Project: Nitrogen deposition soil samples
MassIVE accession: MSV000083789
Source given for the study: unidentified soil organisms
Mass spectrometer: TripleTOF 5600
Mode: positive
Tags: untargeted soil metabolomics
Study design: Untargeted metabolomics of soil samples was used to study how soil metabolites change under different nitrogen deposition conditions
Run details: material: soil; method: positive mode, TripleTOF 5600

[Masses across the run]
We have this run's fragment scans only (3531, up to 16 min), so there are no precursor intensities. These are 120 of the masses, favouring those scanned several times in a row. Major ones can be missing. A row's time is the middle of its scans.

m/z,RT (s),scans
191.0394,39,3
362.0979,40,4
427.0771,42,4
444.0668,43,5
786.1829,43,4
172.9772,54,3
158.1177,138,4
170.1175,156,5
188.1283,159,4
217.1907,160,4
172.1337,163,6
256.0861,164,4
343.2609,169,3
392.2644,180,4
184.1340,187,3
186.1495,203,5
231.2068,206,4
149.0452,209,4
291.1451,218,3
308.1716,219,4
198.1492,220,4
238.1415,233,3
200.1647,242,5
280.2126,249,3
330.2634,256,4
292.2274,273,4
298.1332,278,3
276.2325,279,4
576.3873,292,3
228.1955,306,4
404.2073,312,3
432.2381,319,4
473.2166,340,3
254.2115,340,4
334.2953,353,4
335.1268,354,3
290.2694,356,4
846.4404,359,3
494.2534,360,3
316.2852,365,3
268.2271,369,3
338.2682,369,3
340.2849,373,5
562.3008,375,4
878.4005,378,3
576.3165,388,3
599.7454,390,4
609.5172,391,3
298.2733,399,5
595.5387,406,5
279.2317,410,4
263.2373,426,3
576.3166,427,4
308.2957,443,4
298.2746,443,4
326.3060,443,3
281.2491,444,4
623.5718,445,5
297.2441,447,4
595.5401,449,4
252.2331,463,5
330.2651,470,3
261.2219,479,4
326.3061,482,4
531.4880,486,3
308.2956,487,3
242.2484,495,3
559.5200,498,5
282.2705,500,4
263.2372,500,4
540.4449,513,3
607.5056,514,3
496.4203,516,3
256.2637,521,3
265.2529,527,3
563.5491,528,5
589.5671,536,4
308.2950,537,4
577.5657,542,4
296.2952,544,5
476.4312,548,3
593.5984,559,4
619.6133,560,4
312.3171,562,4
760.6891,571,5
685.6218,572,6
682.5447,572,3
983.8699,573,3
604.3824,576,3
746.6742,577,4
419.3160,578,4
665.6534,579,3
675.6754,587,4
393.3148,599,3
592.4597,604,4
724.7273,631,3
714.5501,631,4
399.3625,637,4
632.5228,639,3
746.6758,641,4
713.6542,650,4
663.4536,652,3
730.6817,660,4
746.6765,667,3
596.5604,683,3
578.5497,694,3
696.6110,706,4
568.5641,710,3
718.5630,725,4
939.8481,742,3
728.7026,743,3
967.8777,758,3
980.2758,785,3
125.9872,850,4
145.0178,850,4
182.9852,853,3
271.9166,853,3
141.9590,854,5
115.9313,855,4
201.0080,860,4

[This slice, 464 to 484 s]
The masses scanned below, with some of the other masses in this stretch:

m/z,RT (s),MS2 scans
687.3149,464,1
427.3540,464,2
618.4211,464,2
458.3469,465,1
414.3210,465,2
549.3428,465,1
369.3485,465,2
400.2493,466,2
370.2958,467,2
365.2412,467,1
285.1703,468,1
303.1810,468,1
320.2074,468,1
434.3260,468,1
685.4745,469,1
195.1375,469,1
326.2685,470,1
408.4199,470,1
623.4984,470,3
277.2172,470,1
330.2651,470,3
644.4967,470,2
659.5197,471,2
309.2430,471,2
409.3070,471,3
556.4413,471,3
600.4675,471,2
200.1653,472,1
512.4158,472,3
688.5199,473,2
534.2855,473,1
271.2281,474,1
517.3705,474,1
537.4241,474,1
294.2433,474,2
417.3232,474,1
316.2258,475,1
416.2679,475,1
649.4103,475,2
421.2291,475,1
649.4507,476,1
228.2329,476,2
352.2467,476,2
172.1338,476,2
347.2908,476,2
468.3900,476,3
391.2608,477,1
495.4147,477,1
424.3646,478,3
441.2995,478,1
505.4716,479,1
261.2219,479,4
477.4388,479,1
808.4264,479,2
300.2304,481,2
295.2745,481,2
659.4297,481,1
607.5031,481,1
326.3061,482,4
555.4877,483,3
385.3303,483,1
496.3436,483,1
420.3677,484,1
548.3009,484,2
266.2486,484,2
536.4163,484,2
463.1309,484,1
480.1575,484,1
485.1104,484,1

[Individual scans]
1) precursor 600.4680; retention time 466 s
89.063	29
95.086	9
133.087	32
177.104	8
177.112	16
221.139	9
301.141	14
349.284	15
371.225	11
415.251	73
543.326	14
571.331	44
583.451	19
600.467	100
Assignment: Ion formula C30H66NO10+; adduct and structure open. This scan alone may not settle the call.

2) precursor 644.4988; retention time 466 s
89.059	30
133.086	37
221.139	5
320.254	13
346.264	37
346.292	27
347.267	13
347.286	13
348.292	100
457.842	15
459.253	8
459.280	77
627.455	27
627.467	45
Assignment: Tentative composition C32H70NO11+. This scan alone may not settle the call.
Peaks: 89.059 = C4H9O2+; 133.086 = C6H13O3+; 221.139 = C10H21O5+; 346.264 = C26H34+•; 348.292 = C22H38NO2+; 459.280 = C20H43O11+; 627.467 = C32H67O11+ (loss of NH3)

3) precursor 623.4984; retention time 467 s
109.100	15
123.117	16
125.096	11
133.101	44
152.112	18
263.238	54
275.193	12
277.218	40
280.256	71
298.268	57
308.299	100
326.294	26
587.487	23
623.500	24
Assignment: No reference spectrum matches. No formula scored well. Low-mass fragments fit 133.101 C10H13+, 123.117 C9H15+.

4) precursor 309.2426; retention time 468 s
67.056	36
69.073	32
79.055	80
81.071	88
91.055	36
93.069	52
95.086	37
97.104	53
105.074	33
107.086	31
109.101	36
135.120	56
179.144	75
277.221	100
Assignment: Ion formula C19H33O3+; adduct and structure open.

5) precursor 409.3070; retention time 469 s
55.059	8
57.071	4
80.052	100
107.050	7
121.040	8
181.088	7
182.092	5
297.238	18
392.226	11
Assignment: Tentative composition C28H41O2+. This scan alone may not settle the call. Some main peaks are unassigned, so the spectrum may be mixed.

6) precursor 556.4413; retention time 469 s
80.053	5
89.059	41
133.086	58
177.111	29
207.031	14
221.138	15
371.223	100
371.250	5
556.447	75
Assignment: Ion formula C28H62NO9+; adduct and structure open.

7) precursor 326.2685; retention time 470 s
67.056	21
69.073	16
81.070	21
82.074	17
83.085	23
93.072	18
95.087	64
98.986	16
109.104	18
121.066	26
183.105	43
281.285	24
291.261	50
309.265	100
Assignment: Tentative composition C19H36NO3+. Some main peaks are unassigned, so the spectrum may be mixed.

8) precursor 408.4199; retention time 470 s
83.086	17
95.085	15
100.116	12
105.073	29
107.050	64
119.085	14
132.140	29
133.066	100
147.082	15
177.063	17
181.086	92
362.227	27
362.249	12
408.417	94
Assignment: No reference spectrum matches. No formula scored well. Low-mass fragments fit 95.085 C7H11+, 83.086 C6H11+.

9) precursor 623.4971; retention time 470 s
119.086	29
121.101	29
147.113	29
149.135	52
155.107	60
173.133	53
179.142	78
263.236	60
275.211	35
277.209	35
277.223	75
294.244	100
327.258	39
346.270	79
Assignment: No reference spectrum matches. No formula scored well. Low-mass fragments fit 173.133 C13H17+, 147.113 C6H15N2O2+, 119.086 C9H11+.

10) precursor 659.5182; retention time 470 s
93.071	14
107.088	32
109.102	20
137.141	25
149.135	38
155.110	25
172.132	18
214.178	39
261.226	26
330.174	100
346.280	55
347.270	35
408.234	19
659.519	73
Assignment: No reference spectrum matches. No formula scored well. Low-mass fragments fit 109.102 C8H13+, 93.071 C7H9+.

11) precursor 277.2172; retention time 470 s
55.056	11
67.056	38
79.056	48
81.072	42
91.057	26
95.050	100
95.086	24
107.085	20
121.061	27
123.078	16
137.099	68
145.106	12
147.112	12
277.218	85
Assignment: Likely formula C18H28O2 ([M+H]+, ion C18H29O2+). Some main peaks are unassigned, so the spectrum may be mixed.

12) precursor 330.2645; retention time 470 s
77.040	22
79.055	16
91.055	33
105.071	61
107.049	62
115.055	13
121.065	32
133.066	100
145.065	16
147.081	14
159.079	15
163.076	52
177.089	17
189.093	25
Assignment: Tentative composition C18H36NO4+.
Peaks: 77.040 = C6H5+; 79.055 = C6H7+; 91.055 = C7H7+; 105.071 = C8H9+; 107.049 = C7H7O+; 115.055 = C9H7+; 121.065 = C8H9O+; 133.066 = C9H9O+; 145.065 = C10H9O+; 147.081 = C10H11O+; 163.076 = C10H11O2+

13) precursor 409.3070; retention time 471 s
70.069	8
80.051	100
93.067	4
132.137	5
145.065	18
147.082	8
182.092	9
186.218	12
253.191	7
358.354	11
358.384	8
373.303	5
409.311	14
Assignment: Tentative composition C28H41O2+. This scan alone may not settle the call. Some main peaks are unassigned, so the spectrum may be mixed.

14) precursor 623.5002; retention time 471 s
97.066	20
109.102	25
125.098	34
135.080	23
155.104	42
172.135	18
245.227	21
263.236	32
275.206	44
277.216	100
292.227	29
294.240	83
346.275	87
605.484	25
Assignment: Tentative composition C36H67N2O6+.
Peaks: 97.066 = C6H9O+; 109.102 = C8H13+; 135.080 = C9H11O+; 172.135 = C9H18NO2+; 245.227 = C18H29+; 263.236 = C18H31O+; 277.216 = C18H29O2+; 292.227 = C18H30NO2+; 346.275 = C22H36NO2+

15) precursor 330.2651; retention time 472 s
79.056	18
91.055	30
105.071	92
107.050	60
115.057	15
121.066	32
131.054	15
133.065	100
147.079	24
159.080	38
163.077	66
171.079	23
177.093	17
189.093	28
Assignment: Tentative composition C18H36NO4+.
Peaks: 79.056 = C6H7+; 91.055 = C7H7+; 105.071 = C8H9+; 107.050 = C7H7O+; 121.066 = C8H9O+; 133.065 = C9H9O+; 159.080 = C11H11O+; 163.077 = C10H11O2+

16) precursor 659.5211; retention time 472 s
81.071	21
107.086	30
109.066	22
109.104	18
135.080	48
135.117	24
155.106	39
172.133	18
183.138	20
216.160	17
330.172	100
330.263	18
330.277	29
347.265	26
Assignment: Tentative composition C36H71N2O8+. This ion alone may not settle the call.
Peaks: 107.086 = C8H11+; 135.080 = C9H11O+; 135.117 = C10H15+; 155.106 = C9H15O2+; 172.133 = C9H18NO2+; 183.138 = C11H19O2+; 216.160 = C11H22NO3+; 330.172 = C19H24NO4+; 330.263 = C18H36NO4+

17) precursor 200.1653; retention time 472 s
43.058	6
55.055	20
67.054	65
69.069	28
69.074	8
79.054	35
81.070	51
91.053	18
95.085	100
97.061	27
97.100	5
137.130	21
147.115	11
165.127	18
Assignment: Ion formula C11H22NO2+; adduct and structure open.
Peaks: 55.055 = C4H7+; 67.054 = C5H7+; 79.054 = C6H7+; 81.070 = C6H9+; 91.053 = C7H7+; 95.085 = C7H11+; 97.100 = C7H13+; 165.127 = C11H17O+ (loss of H2O + NH3)

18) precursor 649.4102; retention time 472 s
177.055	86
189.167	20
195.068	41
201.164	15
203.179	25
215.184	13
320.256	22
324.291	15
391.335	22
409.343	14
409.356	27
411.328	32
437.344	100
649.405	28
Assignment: Tentative composition C40H57O7+. This scan alone may not settle the call.
Peaks: 177.055 = C10H9O3+; 201.164 = C15H21+; 203.179 = C15H23+; 391.335 = C29H43+; 411.328 = C28H43O2+; 437.344 = C30H45O2+; 649.405 = C40H57O7+ precursor
Candidates for C40H56O7 [M+H]+, with the chance of each: Eucalyptolic acid, COc1cc(C=CC(=O)OC2C(O)CC3(C)C(CCC4(C)C3CC=C3C5CC(C)(C)CCC5(C(=O)O)CCC34C)C2(C)C)ccc1O, p=0.19; COc1cc(C=CC(=O)OC2C(O)CC3(C)C(CCC4(C)C3CC=C3C5C(C)C(C)CCC5(C(=O)O)CCC34C)C2(C)C)ccc1O, p=0.09; COc1ccc(C=CC(=O)OC2C(O)CC3(C)C(CCC4(C)C3CC=C3C5C(C)C(C)CCC5(C(=O)O)CCC34C)C2(C)C)cc1O, p=0.03; something else, p=0.69

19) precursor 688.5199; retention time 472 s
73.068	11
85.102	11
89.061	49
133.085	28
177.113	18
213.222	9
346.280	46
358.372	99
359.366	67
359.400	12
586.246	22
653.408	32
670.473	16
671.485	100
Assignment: Tentative composition C34H74NO12+. This scan alone may not settle the call.

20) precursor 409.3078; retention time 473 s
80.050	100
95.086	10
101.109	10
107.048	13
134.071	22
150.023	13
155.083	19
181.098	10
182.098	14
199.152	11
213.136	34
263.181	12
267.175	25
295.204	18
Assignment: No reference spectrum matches. Ranked ion formulas (unconfirmed): C20H45N2O4S+, score 0.09. Low-mass fragments fit 95.086 C7H11+, 80.050 C5H6N+.

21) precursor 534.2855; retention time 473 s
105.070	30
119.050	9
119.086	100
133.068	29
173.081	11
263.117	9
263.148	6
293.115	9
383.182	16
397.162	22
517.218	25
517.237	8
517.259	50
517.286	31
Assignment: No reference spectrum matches. Ranked ion formulas (unconfirmed): C24H44N3O8S+, score 0.45. Losses from the precursor: NH3 to 517.259. Low-mass fragments fit 119.086 C9H11+, 105.070 C8H9+.

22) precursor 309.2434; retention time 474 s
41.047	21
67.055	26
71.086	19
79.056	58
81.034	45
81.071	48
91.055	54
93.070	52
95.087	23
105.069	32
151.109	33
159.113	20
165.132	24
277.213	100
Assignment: Ion formula C19H33O3+; adduct and structure open.
Peaks: 67.055 = C5H7+; 71.086 = C5H11+; 79.056 = C6H7+; 81.034 = C5H5O+; 81.071 = C6H9+; 91.055 = C7H7+; 93.070 = C7H9+

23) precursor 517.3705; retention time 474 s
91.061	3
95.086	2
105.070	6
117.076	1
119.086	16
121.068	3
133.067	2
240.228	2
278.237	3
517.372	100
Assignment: Tentatively Dodecylheptaglycol, CCCCCCCCCCCCOCCOCCOCCOCCOCCOCCOCCO or a related isomer (C26H54O8, [M+Na]+). This ion alone may not settle the call.
Peaks: 95.086 = C7H11+; 105.070 = C8H9+; 119.086 = C9H11+; 517.372 = C26H54NaO8+ precursor

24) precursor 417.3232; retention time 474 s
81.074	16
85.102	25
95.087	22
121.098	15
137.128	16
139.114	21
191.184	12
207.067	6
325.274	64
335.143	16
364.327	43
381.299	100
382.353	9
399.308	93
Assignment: Tentative composition C23H45O6+.

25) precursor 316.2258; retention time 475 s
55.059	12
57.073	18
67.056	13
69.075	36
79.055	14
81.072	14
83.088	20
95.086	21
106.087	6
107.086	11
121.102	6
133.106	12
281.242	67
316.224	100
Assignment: Tentative composition C18H31NNaO2+. This ion alone may not settle the call. Some main peaks are unassigned, so the spectrum may be mixed.

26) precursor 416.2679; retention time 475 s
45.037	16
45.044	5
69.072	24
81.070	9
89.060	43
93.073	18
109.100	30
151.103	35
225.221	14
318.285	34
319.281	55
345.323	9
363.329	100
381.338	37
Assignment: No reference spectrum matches. No formula scored well. Low-mass fragments fit 89.060 C4H9O2+, 81.070 C6H9+.

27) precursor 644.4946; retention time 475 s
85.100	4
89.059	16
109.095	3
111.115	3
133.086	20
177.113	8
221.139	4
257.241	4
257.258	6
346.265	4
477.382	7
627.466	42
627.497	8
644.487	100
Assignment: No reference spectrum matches. No formula scored well. Losses from the precursor: NH3 to 627.466. Low-mass fragments fit 89.059 C4H9O2+.

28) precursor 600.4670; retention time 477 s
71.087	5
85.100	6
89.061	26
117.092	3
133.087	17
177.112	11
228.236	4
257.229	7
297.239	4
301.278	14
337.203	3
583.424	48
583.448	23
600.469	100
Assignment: Ion formula C30H66NO10+; adduct and structure open.

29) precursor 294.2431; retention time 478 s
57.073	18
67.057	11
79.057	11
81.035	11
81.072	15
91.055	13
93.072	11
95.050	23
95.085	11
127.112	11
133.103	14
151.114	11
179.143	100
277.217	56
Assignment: Ion formula C18H32NO2+; adduct and structure open.
Peaks: 81.035 = C5H5O+; 91.055 = C7H7+; 95.050 = C6H7O+; 95.085 = C7H11+; 127.112 = C8H15O+; 179.143 = C12H19O+; 277.217 = C18H29O2+ (loss of NH3)

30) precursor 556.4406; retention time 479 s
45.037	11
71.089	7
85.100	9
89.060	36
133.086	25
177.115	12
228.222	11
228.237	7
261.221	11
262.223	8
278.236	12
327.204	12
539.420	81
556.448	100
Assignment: Tentatively Octaethylene glycol monododecyl ether, CCCCCCCCCCCCOCCOCCOCCOCCOCCOCCOCCOCCO or a related isomer (C28H58O9, [M+NH4]+). Class: Organooxygen compounds. This scan alone may not settle the call.
Peaks: 89.060 = C4H9O2+; 133.086 = C6H13O3+; 177.115 = C11H15NO+•; 261.221 = C18H29O+; 327.204 = C14H31O8+; 539.420 = C28H59O9+ (loss of NH3); 556.448 = C28H62NO9+ precursor

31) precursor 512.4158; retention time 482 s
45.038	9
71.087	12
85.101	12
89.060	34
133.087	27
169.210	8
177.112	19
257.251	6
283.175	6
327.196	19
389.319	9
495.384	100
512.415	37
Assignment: Appears at about the same time as scan 23, and together they fit one molecule, C26H54O8, as [M+Na]+ there and [M+NH4]+ here. So this ion is probably C26H58NO8+.

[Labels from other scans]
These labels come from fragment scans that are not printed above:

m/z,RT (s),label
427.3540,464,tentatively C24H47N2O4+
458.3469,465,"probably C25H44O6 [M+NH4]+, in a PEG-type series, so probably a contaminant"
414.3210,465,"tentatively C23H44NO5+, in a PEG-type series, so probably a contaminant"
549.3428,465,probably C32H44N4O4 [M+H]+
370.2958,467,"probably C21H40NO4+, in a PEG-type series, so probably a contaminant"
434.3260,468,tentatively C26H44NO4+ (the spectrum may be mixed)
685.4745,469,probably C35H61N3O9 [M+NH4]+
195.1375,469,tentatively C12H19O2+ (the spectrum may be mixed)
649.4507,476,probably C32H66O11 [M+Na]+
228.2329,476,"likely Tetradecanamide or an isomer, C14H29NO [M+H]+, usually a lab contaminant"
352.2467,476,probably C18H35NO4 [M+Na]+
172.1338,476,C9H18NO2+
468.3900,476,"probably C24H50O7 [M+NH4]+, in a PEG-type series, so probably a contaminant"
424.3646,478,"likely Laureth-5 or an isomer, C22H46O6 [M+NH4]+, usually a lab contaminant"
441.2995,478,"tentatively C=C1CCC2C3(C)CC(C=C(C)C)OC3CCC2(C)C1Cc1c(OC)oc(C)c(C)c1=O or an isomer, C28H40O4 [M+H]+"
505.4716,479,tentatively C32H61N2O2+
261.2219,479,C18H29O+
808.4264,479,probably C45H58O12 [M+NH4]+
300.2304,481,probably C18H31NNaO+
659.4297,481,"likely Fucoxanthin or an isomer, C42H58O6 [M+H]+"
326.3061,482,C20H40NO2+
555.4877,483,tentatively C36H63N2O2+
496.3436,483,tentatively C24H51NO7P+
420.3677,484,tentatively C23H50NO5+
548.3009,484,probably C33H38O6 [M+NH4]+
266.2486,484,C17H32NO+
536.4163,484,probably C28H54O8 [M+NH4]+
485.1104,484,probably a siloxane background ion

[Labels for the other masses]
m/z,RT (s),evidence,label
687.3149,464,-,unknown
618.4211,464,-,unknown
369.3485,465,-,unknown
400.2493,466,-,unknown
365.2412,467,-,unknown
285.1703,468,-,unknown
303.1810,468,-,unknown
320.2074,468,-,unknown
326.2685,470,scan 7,tentatively C19H36NO3+ (the spectrum may be mixed)
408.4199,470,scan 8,unknown
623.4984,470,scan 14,tentatively C36H67N2O6+
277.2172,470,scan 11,probably C18H28O2 [M+H]+ (the spectrum may be mixed)
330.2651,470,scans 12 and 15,tentatively C18H36NO4+
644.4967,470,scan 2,"tentatively C32H70NO11+, in a PEG-type series, so probably a contaminant"
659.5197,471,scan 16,tentatively C36H71N2O8+
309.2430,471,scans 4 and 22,probably C19H33O3+
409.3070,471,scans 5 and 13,tentatively C28H41O2+ (the spectrum may be mixed)
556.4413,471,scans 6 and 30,"tentatively Octaethylene glycol monododecyl ether or an isomer, C28H58O9 [M+NH4]+, usually a lab contaminant"
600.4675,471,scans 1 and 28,"probably C30H66NO10+, in a PEG-type series, so probably a contaminant"
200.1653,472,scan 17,C11H22NO2+
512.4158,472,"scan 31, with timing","probably [M+NH4]+ of the molecule that gives 517.3705 (tentatively Dodecylheptaglycol or an isomer), usually a lab contaminant"
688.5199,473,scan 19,"tentatively C34H74NO12+, in a PEG-type series, so probably a contaminant"
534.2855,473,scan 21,unknown
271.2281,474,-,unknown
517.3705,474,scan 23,"tentatively Dodecylheptaglycol or an isomer, C26H54O8 [M+Na]+, usually a lab contaminant"
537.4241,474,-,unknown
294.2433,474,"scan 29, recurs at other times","C18H32NO2+ (perhaps background, or a peak's tail)"
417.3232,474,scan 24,tentatively C23H45O6+
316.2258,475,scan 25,tentatively C18H31NNaO2+ (the spectrum may be mixed)
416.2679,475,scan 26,unknown
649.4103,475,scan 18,tentatively C40H57O7+
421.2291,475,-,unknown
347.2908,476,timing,probably [M+NH4]+ of the molecule that gives 352.2467 (C18H35NO4)
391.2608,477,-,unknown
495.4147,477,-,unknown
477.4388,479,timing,"probably [2M+Na]+ of the molecule that gives 228.2329 (likely Tetradecanamide or an isomer), usually a lab contaminant"
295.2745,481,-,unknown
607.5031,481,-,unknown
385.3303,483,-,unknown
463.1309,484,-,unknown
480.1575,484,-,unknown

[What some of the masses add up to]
- At 474 s, 2 masses probably come from one molecule, tentatively Dodecylheptaglycol or an isomer (C26H54O8), usually a lab contaminant: 517.3705 [M+Na]+ and 512.4158 [M+NH4]+.
- At 476 s, 2 masses probably come from one molecule, likely Tetradecanamide or an isomer (C14H29NO), usually a lab contaminant: 228.2329 [M+H]+ and 477.4388 [2M+Na]+.
- At 476 s, 2 masses probably come from one molecule, C18H35NO4: 352.2467 [M+Na]+ and 347.2908 [M+NH4]+.